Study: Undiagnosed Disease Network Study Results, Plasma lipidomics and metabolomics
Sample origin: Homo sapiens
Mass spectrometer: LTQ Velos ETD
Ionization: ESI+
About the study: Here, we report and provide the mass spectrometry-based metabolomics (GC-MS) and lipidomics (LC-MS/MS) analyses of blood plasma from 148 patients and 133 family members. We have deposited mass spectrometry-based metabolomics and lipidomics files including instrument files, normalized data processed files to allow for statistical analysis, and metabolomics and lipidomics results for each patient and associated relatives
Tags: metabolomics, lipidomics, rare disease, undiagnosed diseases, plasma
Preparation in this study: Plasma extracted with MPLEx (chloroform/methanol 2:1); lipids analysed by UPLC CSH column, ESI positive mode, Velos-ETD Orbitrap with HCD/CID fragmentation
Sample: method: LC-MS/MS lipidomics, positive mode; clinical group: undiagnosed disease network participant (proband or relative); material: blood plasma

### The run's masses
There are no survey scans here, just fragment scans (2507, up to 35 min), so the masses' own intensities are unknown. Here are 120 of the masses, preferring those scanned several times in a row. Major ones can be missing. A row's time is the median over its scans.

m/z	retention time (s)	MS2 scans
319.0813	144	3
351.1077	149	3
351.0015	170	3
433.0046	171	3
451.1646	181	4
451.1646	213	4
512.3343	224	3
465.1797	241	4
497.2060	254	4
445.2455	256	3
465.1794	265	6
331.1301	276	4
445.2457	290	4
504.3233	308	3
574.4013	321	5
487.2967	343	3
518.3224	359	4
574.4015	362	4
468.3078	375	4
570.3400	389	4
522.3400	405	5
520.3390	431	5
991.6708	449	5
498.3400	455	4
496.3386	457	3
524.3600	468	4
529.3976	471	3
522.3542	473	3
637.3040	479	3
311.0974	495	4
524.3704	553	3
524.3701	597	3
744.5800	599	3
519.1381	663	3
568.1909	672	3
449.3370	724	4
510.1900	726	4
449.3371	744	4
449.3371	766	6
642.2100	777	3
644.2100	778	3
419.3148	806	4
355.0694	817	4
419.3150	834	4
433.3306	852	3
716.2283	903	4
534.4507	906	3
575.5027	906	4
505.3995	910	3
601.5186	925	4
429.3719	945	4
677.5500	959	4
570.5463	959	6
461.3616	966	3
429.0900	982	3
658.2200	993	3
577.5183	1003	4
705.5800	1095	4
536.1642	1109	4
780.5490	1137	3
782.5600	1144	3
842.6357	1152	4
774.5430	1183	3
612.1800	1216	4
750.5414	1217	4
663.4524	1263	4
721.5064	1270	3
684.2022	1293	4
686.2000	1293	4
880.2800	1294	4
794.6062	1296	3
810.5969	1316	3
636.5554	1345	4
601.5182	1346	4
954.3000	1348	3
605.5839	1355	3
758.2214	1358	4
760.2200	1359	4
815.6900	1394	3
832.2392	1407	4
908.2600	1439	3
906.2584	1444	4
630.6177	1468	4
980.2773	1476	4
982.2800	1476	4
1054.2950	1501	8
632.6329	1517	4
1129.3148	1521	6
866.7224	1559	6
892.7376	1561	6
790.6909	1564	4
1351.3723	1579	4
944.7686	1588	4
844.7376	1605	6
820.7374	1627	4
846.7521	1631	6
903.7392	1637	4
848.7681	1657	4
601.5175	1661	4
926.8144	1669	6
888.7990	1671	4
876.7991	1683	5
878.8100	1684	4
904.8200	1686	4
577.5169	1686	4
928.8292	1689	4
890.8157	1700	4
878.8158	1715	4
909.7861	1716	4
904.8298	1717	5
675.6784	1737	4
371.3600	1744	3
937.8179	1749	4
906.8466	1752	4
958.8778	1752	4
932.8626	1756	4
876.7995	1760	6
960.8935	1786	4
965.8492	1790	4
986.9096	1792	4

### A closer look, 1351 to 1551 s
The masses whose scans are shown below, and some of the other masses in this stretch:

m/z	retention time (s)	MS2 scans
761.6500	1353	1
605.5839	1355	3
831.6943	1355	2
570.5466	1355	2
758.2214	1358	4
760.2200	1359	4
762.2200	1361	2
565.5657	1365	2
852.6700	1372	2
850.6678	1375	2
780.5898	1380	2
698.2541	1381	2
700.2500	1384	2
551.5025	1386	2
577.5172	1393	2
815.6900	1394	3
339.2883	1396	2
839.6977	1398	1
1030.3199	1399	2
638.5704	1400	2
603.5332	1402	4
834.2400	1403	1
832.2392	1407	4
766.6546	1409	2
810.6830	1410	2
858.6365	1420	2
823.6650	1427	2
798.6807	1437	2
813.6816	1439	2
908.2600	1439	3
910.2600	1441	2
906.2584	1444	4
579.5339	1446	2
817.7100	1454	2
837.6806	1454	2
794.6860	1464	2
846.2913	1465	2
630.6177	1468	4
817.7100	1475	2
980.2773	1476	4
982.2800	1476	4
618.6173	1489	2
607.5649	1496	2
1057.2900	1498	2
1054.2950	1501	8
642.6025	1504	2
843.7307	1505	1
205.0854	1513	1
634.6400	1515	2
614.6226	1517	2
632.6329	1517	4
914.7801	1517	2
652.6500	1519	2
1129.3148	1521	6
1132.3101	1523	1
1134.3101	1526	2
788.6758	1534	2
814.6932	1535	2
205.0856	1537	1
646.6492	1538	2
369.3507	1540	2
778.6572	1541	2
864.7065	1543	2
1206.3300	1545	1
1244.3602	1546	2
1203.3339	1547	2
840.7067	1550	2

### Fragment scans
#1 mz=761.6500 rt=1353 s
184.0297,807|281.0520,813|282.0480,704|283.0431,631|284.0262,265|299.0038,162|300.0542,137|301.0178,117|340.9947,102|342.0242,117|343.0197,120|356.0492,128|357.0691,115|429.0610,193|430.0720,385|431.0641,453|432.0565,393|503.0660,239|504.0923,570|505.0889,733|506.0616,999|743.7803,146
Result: Best ion formula, uncertain: C43H90N2O6P+. A better scan would help confirm this.

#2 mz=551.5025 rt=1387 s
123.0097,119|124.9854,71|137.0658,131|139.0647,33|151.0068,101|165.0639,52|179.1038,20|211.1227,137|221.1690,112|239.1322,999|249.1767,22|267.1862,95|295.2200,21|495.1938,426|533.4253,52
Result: Ion formula C35H67O4+; adduct and structure open. A better scan would help confirm this. Some main peaks are unassigned, so the spectrum may be mixed.

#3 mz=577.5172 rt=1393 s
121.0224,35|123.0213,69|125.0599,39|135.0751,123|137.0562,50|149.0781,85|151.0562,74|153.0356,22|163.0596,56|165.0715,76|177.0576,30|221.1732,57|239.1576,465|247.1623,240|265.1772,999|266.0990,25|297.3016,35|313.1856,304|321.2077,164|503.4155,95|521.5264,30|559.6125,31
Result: Ion formula C37H69O4+; adduct and structure open. A better scan would help confirm this. Some main peaks are unassigned, so the spectrum may be mixed.

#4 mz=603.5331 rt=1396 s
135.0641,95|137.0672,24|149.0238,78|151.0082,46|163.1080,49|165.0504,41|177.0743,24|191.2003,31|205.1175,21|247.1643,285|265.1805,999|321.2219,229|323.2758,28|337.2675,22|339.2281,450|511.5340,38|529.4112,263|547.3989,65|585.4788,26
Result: Ion formula C39H71O4+; adduct and structure open. A better scan would help confirm this.

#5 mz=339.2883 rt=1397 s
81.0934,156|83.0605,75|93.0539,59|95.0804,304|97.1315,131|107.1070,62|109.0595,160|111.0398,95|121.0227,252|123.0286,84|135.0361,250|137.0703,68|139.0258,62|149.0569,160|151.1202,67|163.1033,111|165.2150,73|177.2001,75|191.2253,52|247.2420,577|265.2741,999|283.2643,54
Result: Ion formula C21H39O3+; adduct and structure open. A better scan would help confirm this.

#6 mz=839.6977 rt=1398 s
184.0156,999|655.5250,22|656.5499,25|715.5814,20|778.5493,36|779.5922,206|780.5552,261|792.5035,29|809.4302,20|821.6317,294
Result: Probably SM 44:3;O2, C49H95N2O6P, as [M+H]+. A better scan would help confirm this.
Peak formulas, by exact mass: 184.0156 C7H7NO3P+

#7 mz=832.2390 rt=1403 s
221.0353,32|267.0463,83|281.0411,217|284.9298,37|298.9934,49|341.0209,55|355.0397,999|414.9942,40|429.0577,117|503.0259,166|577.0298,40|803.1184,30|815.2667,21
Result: Reads as siloxane background ion. A better scan would help confirm this.

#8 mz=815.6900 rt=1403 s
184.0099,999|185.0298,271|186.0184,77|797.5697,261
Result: Best ion formula, uncertain: C47H94N2O6P+. What was isolated is the M+2 isotope of that ion.

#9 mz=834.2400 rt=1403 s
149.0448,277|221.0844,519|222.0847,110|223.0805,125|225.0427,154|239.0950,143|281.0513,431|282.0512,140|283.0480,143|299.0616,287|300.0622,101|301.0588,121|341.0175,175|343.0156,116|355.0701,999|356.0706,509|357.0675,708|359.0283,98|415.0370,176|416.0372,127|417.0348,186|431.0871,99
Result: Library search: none. No confident formula. Small ions: 149.0448 C5H9O5+.

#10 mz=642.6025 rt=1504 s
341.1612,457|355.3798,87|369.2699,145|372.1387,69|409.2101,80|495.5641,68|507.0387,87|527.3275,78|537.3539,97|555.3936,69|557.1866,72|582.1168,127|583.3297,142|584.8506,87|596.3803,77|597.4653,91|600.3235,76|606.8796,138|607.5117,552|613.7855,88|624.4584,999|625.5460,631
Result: Best ion formula, uncertain: C39H80NO5+.

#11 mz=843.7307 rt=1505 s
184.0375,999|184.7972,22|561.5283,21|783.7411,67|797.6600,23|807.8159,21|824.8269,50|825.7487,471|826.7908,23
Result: Probably SM 44:1;O2, C49H99N2O6P, as [M+H]+. A better scan would help confirm this.
Peak formulas, by exact mass: 184.0375 C4H11NO5P+

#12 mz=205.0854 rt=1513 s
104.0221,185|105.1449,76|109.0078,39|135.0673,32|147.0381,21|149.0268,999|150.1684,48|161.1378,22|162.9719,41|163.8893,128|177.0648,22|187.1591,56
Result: Best ion formula, uncertain: C12H13O3+. A better scan would help confirm this. Some main peaks are unassigned, so the spectrum may be mixed.

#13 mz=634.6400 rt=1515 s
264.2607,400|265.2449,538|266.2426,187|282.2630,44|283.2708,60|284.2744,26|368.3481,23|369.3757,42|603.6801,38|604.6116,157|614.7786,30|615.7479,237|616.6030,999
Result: Best ion formula, uncertain: C42H82NO2+. What was isolated is the M+2 isotope of that ion.

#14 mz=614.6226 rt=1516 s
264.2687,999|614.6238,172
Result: Probably Cer 42:1;O2, C42H83NO3, as [M+H-2H2O]+.
Peak formulas, by exact mass: 614.6238 C42H80NO+ precursor | 264.2687 C18H34N+

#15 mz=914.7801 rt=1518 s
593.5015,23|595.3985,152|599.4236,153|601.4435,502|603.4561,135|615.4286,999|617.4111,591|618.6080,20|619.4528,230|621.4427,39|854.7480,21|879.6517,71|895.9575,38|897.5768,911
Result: Ion formula C57H104NO7+; adduct and structure open. A better scan would help confirm this. Some main peaks are unassigned, so the spectrum may be mixed.

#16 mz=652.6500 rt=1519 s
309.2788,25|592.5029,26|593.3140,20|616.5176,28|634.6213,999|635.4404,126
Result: Best ion formula, uncertain: C42H84NO3+. What was isolated is the M+2 isotope of that ion.

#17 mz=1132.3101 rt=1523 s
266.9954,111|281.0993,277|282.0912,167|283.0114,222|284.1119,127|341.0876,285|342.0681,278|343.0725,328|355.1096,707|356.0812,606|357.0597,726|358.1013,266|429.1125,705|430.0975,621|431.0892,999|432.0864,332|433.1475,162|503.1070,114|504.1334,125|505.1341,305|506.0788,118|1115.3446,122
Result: Reads as siloxane background ion. A better scan would help confirm this.

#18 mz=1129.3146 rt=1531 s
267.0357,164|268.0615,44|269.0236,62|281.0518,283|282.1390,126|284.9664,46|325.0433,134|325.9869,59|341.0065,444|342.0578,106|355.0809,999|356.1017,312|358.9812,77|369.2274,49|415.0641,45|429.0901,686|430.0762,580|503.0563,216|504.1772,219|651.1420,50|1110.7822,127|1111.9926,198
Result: Reads as siloxane background ion. A better scan would help confirm this.

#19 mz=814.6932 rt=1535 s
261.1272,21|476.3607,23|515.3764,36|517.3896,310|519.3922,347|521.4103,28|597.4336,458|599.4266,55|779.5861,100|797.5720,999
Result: Best ion formula, uncertain: C51H92NO6+. A better scan would help confirm this. Some main peaks are unassigned, so the spectrum may be mixed.

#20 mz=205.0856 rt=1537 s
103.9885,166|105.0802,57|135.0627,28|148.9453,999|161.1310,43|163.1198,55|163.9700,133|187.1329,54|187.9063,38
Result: Best ion formula, uncertain: C12H13O3+. A better scan would help confirm this. Some main peaks are unassigned, so the spectrum may be mixed.

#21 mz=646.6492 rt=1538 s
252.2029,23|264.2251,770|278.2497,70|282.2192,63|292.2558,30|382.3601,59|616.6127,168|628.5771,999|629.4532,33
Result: Best ion formula, uncertain: C43H84NO2+. A better scan would help confirm this. Some main peaks are unassigned, so the spectrum may be mixed.

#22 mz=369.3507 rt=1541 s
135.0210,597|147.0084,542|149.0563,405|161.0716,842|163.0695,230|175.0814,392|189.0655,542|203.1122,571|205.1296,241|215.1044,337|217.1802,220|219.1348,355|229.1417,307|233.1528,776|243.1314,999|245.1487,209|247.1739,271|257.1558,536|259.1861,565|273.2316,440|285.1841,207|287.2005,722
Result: Ion formula C27H45+; adduct and structure open. A better scan would help confirm this. Some main peaks are unassigned, so the spectrum may be mixed.

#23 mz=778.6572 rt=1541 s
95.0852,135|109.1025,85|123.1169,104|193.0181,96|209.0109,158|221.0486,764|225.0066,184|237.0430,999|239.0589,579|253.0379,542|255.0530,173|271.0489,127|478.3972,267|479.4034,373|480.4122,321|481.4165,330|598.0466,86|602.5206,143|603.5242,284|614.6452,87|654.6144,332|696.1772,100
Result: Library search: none. No confident formula. Small ions: 123.1169 C9H15+, 95.0852 C7H11+.

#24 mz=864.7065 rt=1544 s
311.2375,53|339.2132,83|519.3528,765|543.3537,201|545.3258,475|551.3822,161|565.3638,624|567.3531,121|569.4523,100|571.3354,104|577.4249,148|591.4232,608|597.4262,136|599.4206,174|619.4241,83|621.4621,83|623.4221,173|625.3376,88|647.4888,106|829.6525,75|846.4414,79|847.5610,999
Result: Best ion formula, uncertain: C55H94NO6+.

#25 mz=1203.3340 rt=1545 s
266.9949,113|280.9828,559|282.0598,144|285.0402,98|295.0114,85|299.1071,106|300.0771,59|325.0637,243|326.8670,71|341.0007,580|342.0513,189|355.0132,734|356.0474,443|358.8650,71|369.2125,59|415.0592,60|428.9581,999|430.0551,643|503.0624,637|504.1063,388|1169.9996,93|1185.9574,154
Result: Reads as siloxane background ion. A better scan would help confirm this.

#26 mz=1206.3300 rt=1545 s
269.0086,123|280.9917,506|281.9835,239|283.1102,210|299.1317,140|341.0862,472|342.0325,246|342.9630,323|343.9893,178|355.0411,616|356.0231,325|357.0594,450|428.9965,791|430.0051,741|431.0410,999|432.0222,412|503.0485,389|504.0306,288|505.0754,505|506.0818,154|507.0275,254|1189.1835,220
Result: Reads as siloxane background ion. A better scan would help confirm this.

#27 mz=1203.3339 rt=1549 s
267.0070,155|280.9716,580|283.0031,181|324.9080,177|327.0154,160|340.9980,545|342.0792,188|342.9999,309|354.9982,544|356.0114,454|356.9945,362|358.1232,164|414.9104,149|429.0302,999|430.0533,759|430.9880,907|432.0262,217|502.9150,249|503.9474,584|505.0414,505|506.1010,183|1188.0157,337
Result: Reads as siloxane background ion. A better scan would help confirm this.

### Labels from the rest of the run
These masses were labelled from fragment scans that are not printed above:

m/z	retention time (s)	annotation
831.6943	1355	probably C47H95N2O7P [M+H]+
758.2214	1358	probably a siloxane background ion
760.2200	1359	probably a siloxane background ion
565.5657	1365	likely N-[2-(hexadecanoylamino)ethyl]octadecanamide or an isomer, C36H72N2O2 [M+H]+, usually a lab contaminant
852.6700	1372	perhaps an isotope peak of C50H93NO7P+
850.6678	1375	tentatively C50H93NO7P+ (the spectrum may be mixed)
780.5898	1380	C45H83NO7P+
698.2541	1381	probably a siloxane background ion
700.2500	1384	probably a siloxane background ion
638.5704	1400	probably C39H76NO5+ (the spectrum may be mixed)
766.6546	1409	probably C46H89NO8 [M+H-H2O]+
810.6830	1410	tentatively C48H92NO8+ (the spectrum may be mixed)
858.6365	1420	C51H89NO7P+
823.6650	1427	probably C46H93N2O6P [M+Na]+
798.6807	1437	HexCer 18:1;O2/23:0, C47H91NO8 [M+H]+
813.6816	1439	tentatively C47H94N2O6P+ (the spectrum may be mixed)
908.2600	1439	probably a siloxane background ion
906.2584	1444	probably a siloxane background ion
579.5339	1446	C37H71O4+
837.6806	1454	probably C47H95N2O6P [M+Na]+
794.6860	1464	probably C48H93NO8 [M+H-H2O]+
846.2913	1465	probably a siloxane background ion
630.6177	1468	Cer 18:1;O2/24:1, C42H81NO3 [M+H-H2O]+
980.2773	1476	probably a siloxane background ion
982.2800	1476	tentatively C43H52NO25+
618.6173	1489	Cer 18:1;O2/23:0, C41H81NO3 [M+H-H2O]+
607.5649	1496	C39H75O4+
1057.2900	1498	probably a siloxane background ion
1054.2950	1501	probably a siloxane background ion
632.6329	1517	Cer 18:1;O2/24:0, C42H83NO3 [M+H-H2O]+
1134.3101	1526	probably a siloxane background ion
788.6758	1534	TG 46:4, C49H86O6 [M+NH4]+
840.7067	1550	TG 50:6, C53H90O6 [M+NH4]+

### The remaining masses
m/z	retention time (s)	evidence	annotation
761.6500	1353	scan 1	tentatively C43H90N2O6P+
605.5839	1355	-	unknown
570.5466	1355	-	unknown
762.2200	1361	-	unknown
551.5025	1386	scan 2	probably C35H67O4+ (the spectrum may be mixed)
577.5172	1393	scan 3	probably C37H69O4+ (the spectrum may be mixed)
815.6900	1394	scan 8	perhaps an isotope peak of C47H94N2O6P+
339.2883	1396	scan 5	probably C21H39O3+
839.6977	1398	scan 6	likely SM 44:3;O2, C49H95N2O6P [M+H]+
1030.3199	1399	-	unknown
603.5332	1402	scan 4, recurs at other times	probably C39H71O4+ (perhaps background, or a peak's tail)
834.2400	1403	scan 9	unknown
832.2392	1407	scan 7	probably a siloxane background ion
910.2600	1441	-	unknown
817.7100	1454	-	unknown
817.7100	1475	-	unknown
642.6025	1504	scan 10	tentatively C39H80NO5+
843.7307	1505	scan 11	likely SM 44:1;O2, C49H99N2O6P [M+H]+
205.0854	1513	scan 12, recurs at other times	tentatively C12H13O3+ (the spectrum may be mixed) (perhaps background, or a peak's tail)
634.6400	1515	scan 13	perhaps an isotope peak of C42H82NO2+
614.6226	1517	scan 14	likely Cer 42:1;O2, C42H83NO3 [M+H-2H2O]+
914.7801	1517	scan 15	probably C57H104NO7+ (the spectrum may be mixed)
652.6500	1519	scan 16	perhaps an isotope peak of C42H84NO3+
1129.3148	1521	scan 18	probably a siloxane background ion
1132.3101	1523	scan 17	probably a siloxane background ion
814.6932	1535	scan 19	tentatively C51H92NO6+ (the spectrum may be mixed)
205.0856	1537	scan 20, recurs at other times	tentatively C12H13O3+ (the spectrum may be mixed) (perhaps background, or a peak's tail)
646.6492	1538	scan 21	tentatively C43H84NO2+ (the spectrum may be mixed)
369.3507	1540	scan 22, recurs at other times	probably C27H45+ (the spectrum may be mixed) (perhaps background, or a peak's tail)
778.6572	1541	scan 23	unknown
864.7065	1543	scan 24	tentatively C55H94NO6+
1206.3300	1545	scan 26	probably a siloxane background ion
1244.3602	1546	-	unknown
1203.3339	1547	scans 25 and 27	probably a siloxane background ion